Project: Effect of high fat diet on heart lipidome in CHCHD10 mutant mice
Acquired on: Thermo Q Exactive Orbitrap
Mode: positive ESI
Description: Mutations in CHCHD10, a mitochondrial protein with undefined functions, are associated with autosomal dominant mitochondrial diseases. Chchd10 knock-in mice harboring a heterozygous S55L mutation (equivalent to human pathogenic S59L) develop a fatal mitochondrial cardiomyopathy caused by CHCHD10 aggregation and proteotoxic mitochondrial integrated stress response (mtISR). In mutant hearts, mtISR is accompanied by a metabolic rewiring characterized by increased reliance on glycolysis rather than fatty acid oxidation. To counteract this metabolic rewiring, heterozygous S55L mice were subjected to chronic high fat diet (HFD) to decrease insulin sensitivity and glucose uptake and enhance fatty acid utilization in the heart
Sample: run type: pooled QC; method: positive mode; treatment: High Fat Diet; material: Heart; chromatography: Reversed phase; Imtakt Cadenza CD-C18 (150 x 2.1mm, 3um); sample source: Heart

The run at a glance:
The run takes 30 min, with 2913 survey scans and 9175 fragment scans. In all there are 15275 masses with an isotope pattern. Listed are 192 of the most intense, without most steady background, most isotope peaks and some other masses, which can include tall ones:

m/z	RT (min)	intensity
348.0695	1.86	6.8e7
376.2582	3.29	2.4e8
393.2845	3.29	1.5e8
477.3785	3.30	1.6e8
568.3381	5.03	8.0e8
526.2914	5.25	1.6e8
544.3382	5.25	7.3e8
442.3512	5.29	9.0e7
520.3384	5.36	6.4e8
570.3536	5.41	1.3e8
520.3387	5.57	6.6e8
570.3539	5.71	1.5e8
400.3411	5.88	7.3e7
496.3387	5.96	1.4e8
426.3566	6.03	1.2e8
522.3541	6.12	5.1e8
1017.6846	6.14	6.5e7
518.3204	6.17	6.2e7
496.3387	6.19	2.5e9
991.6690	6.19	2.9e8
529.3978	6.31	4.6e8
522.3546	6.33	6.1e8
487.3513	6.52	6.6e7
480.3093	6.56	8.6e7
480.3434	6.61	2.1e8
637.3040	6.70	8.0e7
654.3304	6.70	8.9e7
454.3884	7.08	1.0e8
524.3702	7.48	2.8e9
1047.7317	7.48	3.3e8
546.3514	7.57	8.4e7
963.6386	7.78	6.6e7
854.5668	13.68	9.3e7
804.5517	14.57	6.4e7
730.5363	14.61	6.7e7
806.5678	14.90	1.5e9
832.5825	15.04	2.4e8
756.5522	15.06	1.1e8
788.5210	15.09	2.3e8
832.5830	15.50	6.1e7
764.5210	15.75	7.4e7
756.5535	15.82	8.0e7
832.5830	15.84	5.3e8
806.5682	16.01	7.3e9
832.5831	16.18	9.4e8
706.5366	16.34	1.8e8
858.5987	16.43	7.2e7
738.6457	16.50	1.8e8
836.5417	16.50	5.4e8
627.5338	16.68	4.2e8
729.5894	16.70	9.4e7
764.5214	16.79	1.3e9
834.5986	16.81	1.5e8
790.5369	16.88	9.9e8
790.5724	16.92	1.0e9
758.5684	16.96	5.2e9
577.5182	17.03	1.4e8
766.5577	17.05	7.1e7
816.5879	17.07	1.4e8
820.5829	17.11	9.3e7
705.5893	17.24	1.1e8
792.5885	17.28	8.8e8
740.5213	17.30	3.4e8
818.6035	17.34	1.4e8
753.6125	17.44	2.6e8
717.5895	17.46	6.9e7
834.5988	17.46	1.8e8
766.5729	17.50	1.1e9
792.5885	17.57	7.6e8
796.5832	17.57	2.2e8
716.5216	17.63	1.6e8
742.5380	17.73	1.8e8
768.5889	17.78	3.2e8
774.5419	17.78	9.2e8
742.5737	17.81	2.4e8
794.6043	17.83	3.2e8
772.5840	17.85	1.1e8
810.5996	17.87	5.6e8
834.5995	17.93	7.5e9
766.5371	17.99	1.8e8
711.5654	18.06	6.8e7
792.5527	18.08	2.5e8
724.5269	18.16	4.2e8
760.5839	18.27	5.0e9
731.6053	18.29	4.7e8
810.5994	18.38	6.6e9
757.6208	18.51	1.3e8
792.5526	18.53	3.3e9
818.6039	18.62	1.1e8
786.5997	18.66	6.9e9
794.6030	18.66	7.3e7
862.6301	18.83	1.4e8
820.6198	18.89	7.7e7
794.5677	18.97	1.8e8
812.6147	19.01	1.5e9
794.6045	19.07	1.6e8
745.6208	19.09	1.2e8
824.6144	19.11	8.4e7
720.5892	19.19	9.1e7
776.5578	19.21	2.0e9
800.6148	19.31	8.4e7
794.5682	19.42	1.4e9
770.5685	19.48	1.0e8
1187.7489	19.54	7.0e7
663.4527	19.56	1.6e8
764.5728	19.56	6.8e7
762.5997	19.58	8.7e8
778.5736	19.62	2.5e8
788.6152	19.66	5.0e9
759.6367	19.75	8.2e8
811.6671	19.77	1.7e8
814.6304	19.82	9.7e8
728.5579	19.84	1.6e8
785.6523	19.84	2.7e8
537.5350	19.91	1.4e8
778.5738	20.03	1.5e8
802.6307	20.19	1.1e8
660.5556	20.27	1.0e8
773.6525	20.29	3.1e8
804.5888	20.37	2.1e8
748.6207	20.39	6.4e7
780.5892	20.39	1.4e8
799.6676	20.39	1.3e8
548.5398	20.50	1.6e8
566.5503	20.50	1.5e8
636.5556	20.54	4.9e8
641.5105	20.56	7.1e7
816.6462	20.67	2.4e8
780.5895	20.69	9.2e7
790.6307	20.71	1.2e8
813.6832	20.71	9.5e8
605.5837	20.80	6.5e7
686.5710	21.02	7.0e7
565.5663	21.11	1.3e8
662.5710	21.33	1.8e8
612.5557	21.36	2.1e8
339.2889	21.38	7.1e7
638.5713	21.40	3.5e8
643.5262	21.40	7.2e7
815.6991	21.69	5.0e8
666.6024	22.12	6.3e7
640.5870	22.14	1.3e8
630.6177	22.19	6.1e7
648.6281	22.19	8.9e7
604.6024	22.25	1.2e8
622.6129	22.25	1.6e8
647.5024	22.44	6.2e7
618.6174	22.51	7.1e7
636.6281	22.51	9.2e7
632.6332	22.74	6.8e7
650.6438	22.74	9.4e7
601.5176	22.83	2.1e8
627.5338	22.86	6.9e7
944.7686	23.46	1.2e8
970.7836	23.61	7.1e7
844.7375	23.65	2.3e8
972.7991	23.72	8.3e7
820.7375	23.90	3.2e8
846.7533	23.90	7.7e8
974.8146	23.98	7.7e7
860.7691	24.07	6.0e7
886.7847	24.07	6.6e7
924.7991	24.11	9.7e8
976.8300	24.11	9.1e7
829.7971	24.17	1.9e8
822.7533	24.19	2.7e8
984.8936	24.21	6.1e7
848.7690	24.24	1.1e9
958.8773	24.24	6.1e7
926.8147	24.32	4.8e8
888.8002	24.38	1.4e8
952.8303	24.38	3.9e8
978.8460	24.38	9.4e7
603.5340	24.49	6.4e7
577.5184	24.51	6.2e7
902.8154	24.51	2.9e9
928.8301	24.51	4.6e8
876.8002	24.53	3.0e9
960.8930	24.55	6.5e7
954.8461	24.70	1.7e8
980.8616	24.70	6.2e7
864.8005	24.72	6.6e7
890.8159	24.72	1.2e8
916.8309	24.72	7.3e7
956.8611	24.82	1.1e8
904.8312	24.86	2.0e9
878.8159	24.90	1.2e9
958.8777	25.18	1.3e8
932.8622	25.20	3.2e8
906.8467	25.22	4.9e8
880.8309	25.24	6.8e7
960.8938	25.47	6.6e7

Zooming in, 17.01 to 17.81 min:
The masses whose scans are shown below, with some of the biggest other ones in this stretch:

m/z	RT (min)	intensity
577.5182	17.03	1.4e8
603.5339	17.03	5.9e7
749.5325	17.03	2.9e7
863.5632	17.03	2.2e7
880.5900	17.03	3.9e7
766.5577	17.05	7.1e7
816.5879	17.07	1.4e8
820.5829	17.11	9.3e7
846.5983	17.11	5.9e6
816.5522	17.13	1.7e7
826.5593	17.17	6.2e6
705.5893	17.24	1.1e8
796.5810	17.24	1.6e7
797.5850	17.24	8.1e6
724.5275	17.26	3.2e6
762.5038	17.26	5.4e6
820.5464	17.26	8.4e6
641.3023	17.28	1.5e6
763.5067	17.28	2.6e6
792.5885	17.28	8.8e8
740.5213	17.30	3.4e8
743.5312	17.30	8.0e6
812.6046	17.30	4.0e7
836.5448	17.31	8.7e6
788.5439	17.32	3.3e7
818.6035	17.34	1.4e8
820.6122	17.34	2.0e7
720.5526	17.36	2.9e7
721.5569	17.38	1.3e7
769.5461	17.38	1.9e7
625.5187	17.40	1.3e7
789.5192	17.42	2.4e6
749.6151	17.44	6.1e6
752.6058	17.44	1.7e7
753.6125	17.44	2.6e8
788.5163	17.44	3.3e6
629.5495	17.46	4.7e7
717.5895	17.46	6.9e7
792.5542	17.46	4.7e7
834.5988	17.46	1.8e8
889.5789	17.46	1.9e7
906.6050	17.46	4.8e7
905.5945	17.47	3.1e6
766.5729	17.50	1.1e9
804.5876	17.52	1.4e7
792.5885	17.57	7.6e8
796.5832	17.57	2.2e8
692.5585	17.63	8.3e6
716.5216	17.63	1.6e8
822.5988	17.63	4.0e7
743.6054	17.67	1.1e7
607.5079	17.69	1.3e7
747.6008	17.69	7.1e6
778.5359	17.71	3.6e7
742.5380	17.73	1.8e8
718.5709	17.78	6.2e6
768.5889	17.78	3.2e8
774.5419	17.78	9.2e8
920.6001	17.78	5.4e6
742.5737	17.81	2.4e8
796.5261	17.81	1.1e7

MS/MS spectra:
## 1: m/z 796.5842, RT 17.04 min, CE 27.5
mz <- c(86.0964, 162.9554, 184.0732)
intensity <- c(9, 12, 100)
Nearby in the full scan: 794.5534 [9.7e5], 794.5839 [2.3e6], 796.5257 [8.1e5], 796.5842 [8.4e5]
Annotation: Tentative composition C45H83NO8P+. Estimated probability 0.88.
Peaks:
  86.0964 = C5H12N+

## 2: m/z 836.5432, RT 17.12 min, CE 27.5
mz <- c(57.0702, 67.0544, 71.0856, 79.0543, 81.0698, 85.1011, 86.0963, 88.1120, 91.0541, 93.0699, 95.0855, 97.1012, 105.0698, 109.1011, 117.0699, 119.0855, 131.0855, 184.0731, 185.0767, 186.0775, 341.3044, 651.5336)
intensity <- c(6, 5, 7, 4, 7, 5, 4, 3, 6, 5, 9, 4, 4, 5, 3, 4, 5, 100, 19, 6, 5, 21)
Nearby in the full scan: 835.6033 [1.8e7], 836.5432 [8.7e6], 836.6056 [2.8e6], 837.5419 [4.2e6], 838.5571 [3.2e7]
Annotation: Ion C46H79NO10P+, likely [M+H]+ of C46H78NO10P; structure open. Estimated probability 0.97. Class: Glycerophospholipids.
Peaks:
  57.0702 = C4H9+
  67.0544 = C5H7+
  71.0856 = C5H11+
  81.0698 = C6H9+
  85.1011 = C6H13+
  86.0963 = C5H12N+
  91.0541 = C7H7+
  93.0699 = C7H9+
  95.0855 = C7H11+
  105.0698 = C8H9+
  109.1011 = C8H13+
  119.0855 = C9H11+
  131.0855 = C10H11+
  341.3044 = C21H41O3+

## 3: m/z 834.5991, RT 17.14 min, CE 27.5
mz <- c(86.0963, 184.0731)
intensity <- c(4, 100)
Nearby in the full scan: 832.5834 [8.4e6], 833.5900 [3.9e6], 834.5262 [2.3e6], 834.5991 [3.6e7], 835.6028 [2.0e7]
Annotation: PC 40:6, C48H84NO8P, [M+H]+; phosphatidylcholine by its class-specific fragments.
Peaks:
  86.0963 = C5H12N+

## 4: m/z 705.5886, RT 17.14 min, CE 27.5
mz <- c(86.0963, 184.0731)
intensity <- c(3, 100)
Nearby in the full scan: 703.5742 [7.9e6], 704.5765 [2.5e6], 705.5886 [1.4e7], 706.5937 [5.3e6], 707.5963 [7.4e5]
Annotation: The ion is C39H82N2O6P+. Estimated probability 1.00. Class: Sphingolipids.

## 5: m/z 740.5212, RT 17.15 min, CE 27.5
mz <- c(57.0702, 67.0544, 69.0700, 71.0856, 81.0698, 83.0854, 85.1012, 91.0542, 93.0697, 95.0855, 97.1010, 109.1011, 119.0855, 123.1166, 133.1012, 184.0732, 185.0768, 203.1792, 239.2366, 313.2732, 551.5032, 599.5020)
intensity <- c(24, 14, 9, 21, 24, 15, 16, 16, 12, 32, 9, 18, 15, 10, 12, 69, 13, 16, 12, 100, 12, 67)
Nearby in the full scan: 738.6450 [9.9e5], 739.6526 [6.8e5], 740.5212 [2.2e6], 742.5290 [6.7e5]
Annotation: The ion is C41H75NO8P+. Estimated probability 1.00. Class: Glycerophospholipids.
Peaks:
  57.0702 = C4H9+
  67.0544 = C5H7+
  69.0700 = C5H9+
  71.0856 = C5H11+
  81.0698 = C6H9+
  83.0854 = C6H11+
  85.1012 = C6H13+
  91.0542 = C7H7+
  93.0697 = C7H9+
  95.0855 = C7H11+
  97.1010 = C7H13+
  109.1011 = C8H13+
  119.0855 = C9H11+
  123.1166 = C9H15+
  133.1012 = C10H13+
  203.1792 = C15H23+
  239.2366 = C16H31O+
  313.2732 = C19H37O3+
  551.5032 = C35H67O4+
  599.5020 = C39H67O4+

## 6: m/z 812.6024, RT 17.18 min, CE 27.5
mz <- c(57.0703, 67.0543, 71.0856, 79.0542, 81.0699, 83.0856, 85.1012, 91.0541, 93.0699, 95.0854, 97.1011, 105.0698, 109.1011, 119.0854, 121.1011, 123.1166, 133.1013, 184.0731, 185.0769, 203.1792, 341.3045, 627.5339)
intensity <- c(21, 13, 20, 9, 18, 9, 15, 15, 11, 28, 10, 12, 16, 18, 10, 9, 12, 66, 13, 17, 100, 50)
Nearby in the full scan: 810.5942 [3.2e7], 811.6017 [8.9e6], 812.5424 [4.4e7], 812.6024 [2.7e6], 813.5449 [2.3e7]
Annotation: Small ions: 133.1013 C10H13+, 123.1166 C9H15+, 121.1011 C9H13+, 119.0854 C9H11+, 109.1011 C8H13+, 105.0698 C8H9+, 97.1011 C7H13+, 95.0854 C7H11+, 93.0699 C7H9+, 91.0541 C7H7+, 85.1012 C6H13+, 83.0856 C6H11+, 81.0699 C6H9+, 79.0542 C6H7+, 71.0856 C5H11+, 67.0543 C5H7+, 57.0703 C4H9+. The spectrum may be mixed.

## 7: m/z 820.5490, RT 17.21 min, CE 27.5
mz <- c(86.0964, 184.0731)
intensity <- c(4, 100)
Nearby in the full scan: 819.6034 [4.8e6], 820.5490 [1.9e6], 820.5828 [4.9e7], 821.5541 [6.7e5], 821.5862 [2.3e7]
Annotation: Likely the lipid PC 38:7;O (C46H78NO9P, [M+H]+). Estimated probability 0.89. The spectrum may be mixed.
Peaks:
  86.0964 = C5H12N+

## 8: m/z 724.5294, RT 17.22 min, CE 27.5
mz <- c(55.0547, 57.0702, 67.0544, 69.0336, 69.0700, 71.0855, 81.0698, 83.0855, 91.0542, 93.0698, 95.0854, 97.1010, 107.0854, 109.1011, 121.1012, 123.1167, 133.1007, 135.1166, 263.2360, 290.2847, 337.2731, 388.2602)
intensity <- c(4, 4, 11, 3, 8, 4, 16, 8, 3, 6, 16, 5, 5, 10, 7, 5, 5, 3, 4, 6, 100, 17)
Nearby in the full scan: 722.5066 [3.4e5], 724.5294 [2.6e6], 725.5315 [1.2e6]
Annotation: Likely the lipid PE O-36:5 (C41H74NO7P, [M+H]+). Estimated probability 0.86.
Peaks:
  55.0547 = C4H7+
  57.0702 = C4H9+
  67.0544 = C5H7+
  69.0700 = C5H9+
  81.0698 = C6H9+
  83.0855 = C6H11+
  93.0698 = C7H9+
  95.0854 = C7H11+
  97.1010 = C7H13+
  107.0854 = C8H11+
  109.1011 = C8H13+
  121.1012 = C9H13+
  123.1167 = C9H15+
  133.1007 = C10H13+
  290.2847 = C20H36N+
  337.2731 = C21H37O3+
  388.2602 = C20H39NO4P+

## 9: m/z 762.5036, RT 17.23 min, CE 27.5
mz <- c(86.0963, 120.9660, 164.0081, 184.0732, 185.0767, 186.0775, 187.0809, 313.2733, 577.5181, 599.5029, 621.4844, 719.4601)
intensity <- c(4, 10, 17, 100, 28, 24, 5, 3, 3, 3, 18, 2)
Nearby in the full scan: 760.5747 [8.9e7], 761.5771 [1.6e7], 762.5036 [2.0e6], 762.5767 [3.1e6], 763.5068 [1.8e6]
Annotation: Tentative composition C41H74NNaO8P+. Estimated probability 0.74. The spectrum may be mixed.
Peaks:
  86.0963 = C5H12N+
  164.0081 = C2H8NNaO4P+
  621.4844 = C39H66NaO4+

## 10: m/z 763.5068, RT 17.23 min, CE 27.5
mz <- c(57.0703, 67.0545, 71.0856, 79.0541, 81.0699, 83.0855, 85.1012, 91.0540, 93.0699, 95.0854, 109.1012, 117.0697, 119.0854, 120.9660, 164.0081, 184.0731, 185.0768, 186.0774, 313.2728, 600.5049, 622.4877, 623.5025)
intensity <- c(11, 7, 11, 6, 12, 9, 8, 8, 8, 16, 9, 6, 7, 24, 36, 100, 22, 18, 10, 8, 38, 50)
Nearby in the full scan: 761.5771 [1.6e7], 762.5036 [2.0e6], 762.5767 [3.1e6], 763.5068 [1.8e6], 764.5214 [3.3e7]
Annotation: Tentative composition C41H74NNaO8P+. The selected precursor is its M+1 isotope peak. Estimated probability 0.73.

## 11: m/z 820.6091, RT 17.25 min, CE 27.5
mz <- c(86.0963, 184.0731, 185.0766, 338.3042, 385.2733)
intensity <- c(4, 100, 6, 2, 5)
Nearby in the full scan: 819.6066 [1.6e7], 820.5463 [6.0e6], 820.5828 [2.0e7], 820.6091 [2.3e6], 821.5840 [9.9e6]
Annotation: A weak lead: PC O-40:7, C48H84NO7P, [M+H]+. The selected precursor is its M+2 isotope peak. Estimated probability 0.52. The spectrum may be mixed.

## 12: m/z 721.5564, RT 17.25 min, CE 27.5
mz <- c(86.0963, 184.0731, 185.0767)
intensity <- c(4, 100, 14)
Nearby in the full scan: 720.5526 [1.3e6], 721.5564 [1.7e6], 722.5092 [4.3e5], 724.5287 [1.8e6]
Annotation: The ion is C39H79NO8P+. Estimated probability 0.97. Class: Glycerophospholipids. The selected precursor is its M+1 isotope peak.

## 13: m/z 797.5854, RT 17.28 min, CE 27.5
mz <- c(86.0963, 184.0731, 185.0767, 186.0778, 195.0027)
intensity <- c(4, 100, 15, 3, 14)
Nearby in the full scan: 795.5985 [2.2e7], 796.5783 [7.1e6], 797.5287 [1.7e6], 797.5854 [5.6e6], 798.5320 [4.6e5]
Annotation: Tentative composition C45H83NO8P+.

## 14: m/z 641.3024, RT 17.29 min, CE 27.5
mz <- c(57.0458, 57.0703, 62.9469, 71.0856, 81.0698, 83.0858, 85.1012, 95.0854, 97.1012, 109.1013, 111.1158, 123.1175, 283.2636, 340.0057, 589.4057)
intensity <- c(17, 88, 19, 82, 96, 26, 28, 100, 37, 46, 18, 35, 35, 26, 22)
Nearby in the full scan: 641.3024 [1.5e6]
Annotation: Small ions: 109.1013 C8H13+, 97.1012 C7H13+, 95.0854 C7H11+, 85.1012 C6H13+, 83.0858 C6H11+, 81.0698 C6H9+, 71.0856 C5H11+, 57.0703 C4H9+. Ranked ion formulas (unconfirmed): C28H49O16+ 0.36.

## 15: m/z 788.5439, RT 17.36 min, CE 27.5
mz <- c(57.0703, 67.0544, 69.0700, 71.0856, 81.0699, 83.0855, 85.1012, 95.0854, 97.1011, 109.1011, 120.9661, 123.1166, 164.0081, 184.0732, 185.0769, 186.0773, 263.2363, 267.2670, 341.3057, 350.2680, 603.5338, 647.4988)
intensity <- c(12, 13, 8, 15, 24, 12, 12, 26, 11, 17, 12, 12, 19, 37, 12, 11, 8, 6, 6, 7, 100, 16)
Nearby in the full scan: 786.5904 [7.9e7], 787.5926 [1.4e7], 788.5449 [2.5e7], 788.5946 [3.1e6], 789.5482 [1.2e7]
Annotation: Level 3: PS 36:2 | C42H78NO10P | [M+H]+.
Peaks:
  57.0703 = C4H9+
  67.0544 = C5H7+
  69.0700 = C5H9+
  71.0856 = C5H11+
  81.0699 = C6H9+
  83.0855 = C6H11+
  85.1012 = C6H13+
  95.0854 = C7H11+
  97.1011 = C7H13+
  109.1011 = C8H13+
  123.1166 = C9H15+
  263.2363 = C18H31O+
  267.2670 = C18H35O+
  341.3057 = C21H41O3+
  350.2680 = C21H36NO3+
  603.5338 = C39H71O4+
  647.4988 = C36H72O7P+

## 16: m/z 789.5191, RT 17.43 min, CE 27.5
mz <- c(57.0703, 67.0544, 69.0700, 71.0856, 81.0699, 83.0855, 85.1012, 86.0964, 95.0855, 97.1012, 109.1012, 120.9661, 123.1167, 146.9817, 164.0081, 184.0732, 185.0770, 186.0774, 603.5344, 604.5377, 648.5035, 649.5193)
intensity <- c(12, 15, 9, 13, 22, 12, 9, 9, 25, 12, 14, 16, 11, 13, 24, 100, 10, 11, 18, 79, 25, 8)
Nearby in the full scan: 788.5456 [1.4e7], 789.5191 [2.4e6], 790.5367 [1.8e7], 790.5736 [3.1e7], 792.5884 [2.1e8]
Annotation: Small ions: 123.1167 C9H15+, 109.1012 C8H13+, 97.1012 C7H13+, 95.0855 C7H11+, 86.0964 C5H12N+, 85.1012 C6H13+, 83.0855 C6H11+, 81.0699 C6H9+, 71.0856 C5H11+, 69.0700 C5H9+, 67.0544 C5H7+, 57.0703 C4H9+. The spectrum may be mixed.

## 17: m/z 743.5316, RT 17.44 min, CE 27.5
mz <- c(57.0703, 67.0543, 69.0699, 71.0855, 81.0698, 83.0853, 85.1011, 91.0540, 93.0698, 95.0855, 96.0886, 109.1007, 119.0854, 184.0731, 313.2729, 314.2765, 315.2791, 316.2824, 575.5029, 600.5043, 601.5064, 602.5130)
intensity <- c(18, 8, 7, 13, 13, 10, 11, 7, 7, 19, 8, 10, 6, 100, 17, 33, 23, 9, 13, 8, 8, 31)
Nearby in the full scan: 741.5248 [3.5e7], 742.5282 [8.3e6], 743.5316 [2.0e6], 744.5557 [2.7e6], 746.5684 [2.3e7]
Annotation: Mass differences fit C2H8NO4P to 602.5130. Small ions: 119.0854 C9H11+, 109.1007 C8H13+, 95.0855 C7H11+, 93.0698 C7H9+, 91.0540 C7H7+, 85.1011 C6H13+, 83.0853 C6H11+, 81.0698 C6H9+, 71.0855 C5H11+, 69.0699 C5H9+, 67.0543 C5H7+, 57.0703 C4H9+.

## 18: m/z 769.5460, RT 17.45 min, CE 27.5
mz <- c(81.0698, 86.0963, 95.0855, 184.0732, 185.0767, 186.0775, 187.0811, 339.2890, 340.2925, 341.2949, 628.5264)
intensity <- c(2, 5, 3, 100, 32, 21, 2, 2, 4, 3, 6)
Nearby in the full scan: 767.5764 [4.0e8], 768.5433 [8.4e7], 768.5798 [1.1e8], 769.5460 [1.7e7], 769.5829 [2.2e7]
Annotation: Tentative composition C42H78N2O8P+. This scan alone may not settle the call. Estimated probability 0.67. The spectrum may be mixed.
Peaks:
  86.0963 = C5H12N+

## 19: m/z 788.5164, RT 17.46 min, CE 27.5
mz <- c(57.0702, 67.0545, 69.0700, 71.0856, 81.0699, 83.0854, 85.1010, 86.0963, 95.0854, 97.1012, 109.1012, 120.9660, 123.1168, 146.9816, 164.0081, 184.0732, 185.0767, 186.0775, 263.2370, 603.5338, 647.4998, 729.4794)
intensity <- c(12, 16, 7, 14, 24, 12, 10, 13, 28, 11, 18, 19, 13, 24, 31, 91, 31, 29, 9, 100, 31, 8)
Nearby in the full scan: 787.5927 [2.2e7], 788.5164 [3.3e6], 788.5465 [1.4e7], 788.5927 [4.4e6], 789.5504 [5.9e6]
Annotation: Tentative composition C43H76NNaO8P+. Another ion of the same compound would help confirm this. Estimated probability 0.82. The spectrum may be mixed.
Peaks:
  57.0702 = C4H9+
  67.0545 = C5H7+
  69.0700 = C5H9+
  71.0856 = C5H11+
  81.0699 = C6H9+
  83.0854 = C6H11+
  85.1010 = C6H13+
  86.0963 = C5H12N+
  95.0854 = C7H11+
  97.1012 = C7H13+
  109.1012 = C8H13+
  123.1168 = C9H15+
  146.9816 = C2H5NaO4P+
  164.0081 = C2H8NNaO4P+
  263.2370 = C18H31O+
  647.4998 = C41H68NaO4+
  729.4794 = C41H71NaO7P+ (loss of C2H5NO)

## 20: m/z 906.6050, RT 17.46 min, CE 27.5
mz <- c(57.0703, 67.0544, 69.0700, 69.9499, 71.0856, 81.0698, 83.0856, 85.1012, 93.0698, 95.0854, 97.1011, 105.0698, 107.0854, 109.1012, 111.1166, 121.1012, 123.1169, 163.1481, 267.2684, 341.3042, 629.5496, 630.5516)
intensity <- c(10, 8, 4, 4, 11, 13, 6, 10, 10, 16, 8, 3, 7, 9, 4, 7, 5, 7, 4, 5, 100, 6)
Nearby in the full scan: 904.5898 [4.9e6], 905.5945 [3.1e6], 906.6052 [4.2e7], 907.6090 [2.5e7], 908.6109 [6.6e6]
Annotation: Level 3: PI 38:3 | C47H85O13P | [M+NH4]+.
Peaks:
  57.0703 = C4H9+
  67.0544 = C5H7+
  69.0700 = C5H9+
  71.0856 = C5H11+
  81.0698 = C6H9+
  83.0856 = C6H11+
  85.1012 = C6H13+
  93.0698 = C7H9+
  95.0854 = C7H11+
  97.1011 = C7H13+
  107.0854 = C8H11+
  109.1012 = C8H13+
  121.1012 = C9H13+
  123.1169 = C9H15+
  163.1481 = C12H19+
  341.3042 = C21H41O3+
  629.5496 = C41H73O4+

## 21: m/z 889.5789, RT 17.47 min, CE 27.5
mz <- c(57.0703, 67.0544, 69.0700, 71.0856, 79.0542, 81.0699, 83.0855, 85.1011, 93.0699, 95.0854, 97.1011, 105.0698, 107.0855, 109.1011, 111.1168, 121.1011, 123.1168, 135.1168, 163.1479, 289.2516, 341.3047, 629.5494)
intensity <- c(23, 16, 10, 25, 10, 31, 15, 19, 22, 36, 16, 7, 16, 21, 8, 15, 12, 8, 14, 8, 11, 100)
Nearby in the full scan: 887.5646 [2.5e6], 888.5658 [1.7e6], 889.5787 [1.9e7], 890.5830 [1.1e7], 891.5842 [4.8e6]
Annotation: Appears at about the same time as scan 20, and together they fit one molecule, C47H85O13P, as [M+NH4]+ there and [M+H]+ here. So this ion is probably C47H86O13P+.
Peaks:
  57.0703 = C4H9+
  67.0544 = C5H7+
  69.0700 = C5H9+
  71.0856 = C5H11+
  79.0542 = C6H7+
  81.0699 = C6H9+
  83.0855 = C6H11+
  85.1011 = C6H13+
  93.0699 = C7H9+
  95.0854 = C7H11+
  97.1011 = C7H13+
  105.0698 = C8H9+
  107.0855 = C8H11+
  109.1011 = C8H13+
  111.1168 = C8H15+
  121.1011 = C9H13+
  123.1168 = C9H15+
  135.1168 = C10H15+
  163.1479 = C12H19+
  289.2516 = C20H33O+
  341.3047 = C21H41O3+
  629.5494 = C41H73O4+

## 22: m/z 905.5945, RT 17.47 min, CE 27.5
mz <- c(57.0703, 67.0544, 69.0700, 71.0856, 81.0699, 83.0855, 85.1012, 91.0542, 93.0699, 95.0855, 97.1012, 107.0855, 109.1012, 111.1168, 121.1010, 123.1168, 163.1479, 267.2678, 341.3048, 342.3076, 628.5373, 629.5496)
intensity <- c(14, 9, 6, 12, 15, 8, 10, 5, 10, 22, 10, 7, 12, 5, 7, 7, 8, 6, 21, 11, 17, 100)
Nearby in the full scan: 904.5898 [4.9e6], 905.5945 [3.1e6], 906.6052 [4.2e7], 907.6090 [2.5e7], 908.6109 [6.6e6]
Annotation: Small ions: 163.1479 C12H19+, 123.1168 C9H15+, 121.1010 C9H13+, 111.1168 C8H15+, 109.1012 C8H13+, 107.0855 C8H11+, 97.1012 C7H13+, 95.0855 C7H11+, 93.0699 C7H9+, 91.0542 C7H7+, 85.1012 C6H13+, 83.0855 C6H11+, 81.0699 C6H9+, 71.0856 C5H11+, 69.0700 C5H9+, 67.0544 C5H7+, 57.0703 C4H9+.

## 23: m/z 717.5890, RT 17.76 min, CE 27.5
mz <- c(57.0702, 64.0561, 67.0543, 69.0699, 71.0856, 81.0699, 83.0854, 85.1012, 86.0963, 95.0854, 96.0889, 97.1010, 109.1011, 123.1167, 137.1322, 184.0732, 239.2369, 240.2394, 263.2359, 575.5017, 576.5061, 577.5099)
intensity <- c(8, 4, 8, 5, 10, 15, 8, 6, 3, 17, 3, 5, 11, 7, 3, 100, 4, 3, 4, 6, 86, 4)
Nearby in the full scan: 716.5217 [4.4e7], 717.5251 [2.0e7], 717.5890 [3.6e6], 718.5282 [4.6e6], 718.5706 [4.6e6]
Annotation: Lipid SM 35:1;O2 (C40H81N2O6P, [M+H]+); chains and positions are not fixed. Estimated probability 0.91.
Peaks:
  57.0702 = C4H9+
  67.0543 = C5H7+
  69.0699 = C5H9+
  71.0856 = C5H11+
  81.0699 = C6H9+
  83.0854 = C6H11+
  85.1012 = C6H13+
  95.0854 = C7H11+
  97.1010 = C7H13+
  109.1011 = C8H13+
  123.1167 = C9H15+
  239.2369 = C16H31O+

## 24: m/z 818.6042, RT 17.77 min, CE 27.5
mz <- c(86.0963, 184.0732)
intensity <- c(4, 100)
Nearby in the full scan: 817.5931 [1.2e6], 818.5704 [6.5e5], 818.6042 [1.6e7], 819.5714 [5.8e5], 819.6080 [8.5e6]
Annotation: Lipid: PC O-40:7 (C48H84NO7P, [M+H]+).

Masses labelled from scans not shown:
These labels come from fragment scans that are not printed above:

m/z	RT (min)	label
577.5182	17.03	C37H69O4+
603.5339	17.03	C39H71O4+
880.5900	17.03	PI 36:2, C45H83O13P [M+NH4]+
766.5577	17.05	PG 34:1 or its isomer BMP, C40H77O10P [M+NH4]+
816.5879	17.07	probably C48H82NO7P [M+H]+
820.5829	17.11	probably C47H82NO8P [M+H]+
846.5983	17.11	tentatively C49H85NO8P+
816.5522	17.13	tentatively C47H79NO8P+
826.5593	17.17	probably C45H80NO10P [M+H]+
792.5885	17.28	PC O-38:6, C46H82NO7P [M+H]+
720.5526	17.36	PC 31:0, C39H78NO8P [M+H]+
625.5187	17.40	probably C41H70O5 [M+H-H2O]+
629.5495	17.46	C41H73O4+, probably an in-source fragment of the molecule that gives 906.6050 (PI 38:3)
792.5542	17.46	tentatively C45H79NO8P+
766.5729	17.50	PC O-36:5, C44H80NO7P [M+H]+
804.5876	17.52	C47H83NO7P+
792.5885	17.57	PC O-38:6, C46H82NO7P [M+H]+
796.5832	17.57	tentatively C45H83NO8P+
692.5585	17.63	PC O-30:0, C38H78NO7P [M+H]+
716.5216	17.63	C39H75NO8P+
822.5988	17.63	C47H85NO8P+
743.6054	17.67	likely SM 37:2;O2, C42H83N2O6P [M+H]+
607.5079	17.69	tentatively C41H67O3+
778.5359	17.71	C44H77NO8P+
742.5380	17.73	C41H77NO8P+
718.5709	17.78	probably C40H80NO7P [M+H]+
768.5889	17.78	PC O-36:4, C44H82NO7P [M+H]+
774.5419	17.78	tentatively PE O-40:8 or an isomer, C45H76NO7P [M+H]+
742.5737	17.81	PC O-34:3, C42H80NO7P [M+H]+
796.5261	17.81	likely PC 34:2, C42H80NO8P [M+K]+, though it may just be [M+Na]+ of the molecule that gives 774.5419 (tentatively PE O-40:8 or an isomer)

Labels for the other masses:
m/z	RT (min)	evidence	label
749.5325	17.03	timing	probably [M+H]+ of the molecule that gives 766.5577 (PG 34:1 or its isomer BMP)
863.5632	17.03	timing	probably [M+H]+ of the molecule that gives 880.5900 (PI 36:2)
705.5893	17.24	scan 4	C39H82N2O6P+
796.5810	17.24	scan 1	tentatively C45H83NO8P+
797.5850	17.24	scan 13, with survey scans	probably an isotope peak of 796.5810
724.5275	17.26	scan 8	likely PE O-36:5, C41H74NO7P [M+H]+
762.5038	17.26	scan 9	tentatively C41H74NNaO8P+ (the spectrum may be mixed)
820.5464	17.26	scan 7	likely PC 38:7;O, C46H78NO9P [M+H]+ (the spectrum may be mixed)
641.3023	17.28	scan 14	unknown
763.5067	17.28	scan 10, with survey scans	probably an isotope peak of 762.5038
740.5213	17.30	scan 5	C41H75NO8P+
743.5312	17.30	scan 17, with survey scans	probably an isotope peak of 740.5213
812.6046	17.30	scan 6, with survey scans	probably an isotope peak of 808.5834
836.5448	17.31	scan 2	probably C46H78NO10P [M+H]+
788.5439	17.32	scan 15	PS 36:2, C42H78NO10P [M+H]+
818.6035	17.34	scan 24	PC O-40:7, C48H84NO7P [M+H]+
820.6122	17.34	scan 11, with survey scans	probably an isotope peak of 818.6035
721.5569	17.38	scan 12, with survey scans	probably an isotope peak of 720.5526
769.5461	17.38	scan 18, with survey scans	probably an isotope peak of 766.5375, and not the ion that its scan alone suggests
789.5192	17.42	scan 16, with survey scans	probably an isotope peak of 788.5163
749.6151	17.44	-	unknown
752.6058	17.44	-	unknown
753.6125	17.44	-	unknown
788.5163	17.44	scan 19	tentatively C43H76NNaO8P+ (the spectrum may be mixed)
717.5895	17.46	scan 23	SM 35:1;O2, C40H81N2O6P [M+H]+
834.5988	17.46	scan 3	PC 40:6, C48H84NO8P [M+H]+
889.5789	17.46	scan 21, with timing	probably [M+H]+ of the molecule that gives 906.6050 (PI 38:3)
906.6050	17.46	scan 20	PI 38:3, C47H85O13P [M+NH4]+
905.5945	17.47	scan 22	unknown
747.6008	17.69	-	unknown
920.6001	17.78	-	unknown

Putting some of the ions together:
- At 17.03 min, 2 masses probably come from one molecule, PI 36:2 (C45H83O13P): 880.5900 [M+NH4]+ and 863.5632 [M+H]+.
- At 17.05 min, 2 masses probably come from one molecule, PG 34:1 or its isomer BMP (C40H77O10P): 766.5577 [M+NH4]+ and 749.5325 [M+H]+.
- At 17.46 min, 3 masses probably come from one molecule, PI 38:3 (C47H85O13P): 906.6050 [M+NH4]+, 889.5789 [M+H]+ and 629.5495 fragment.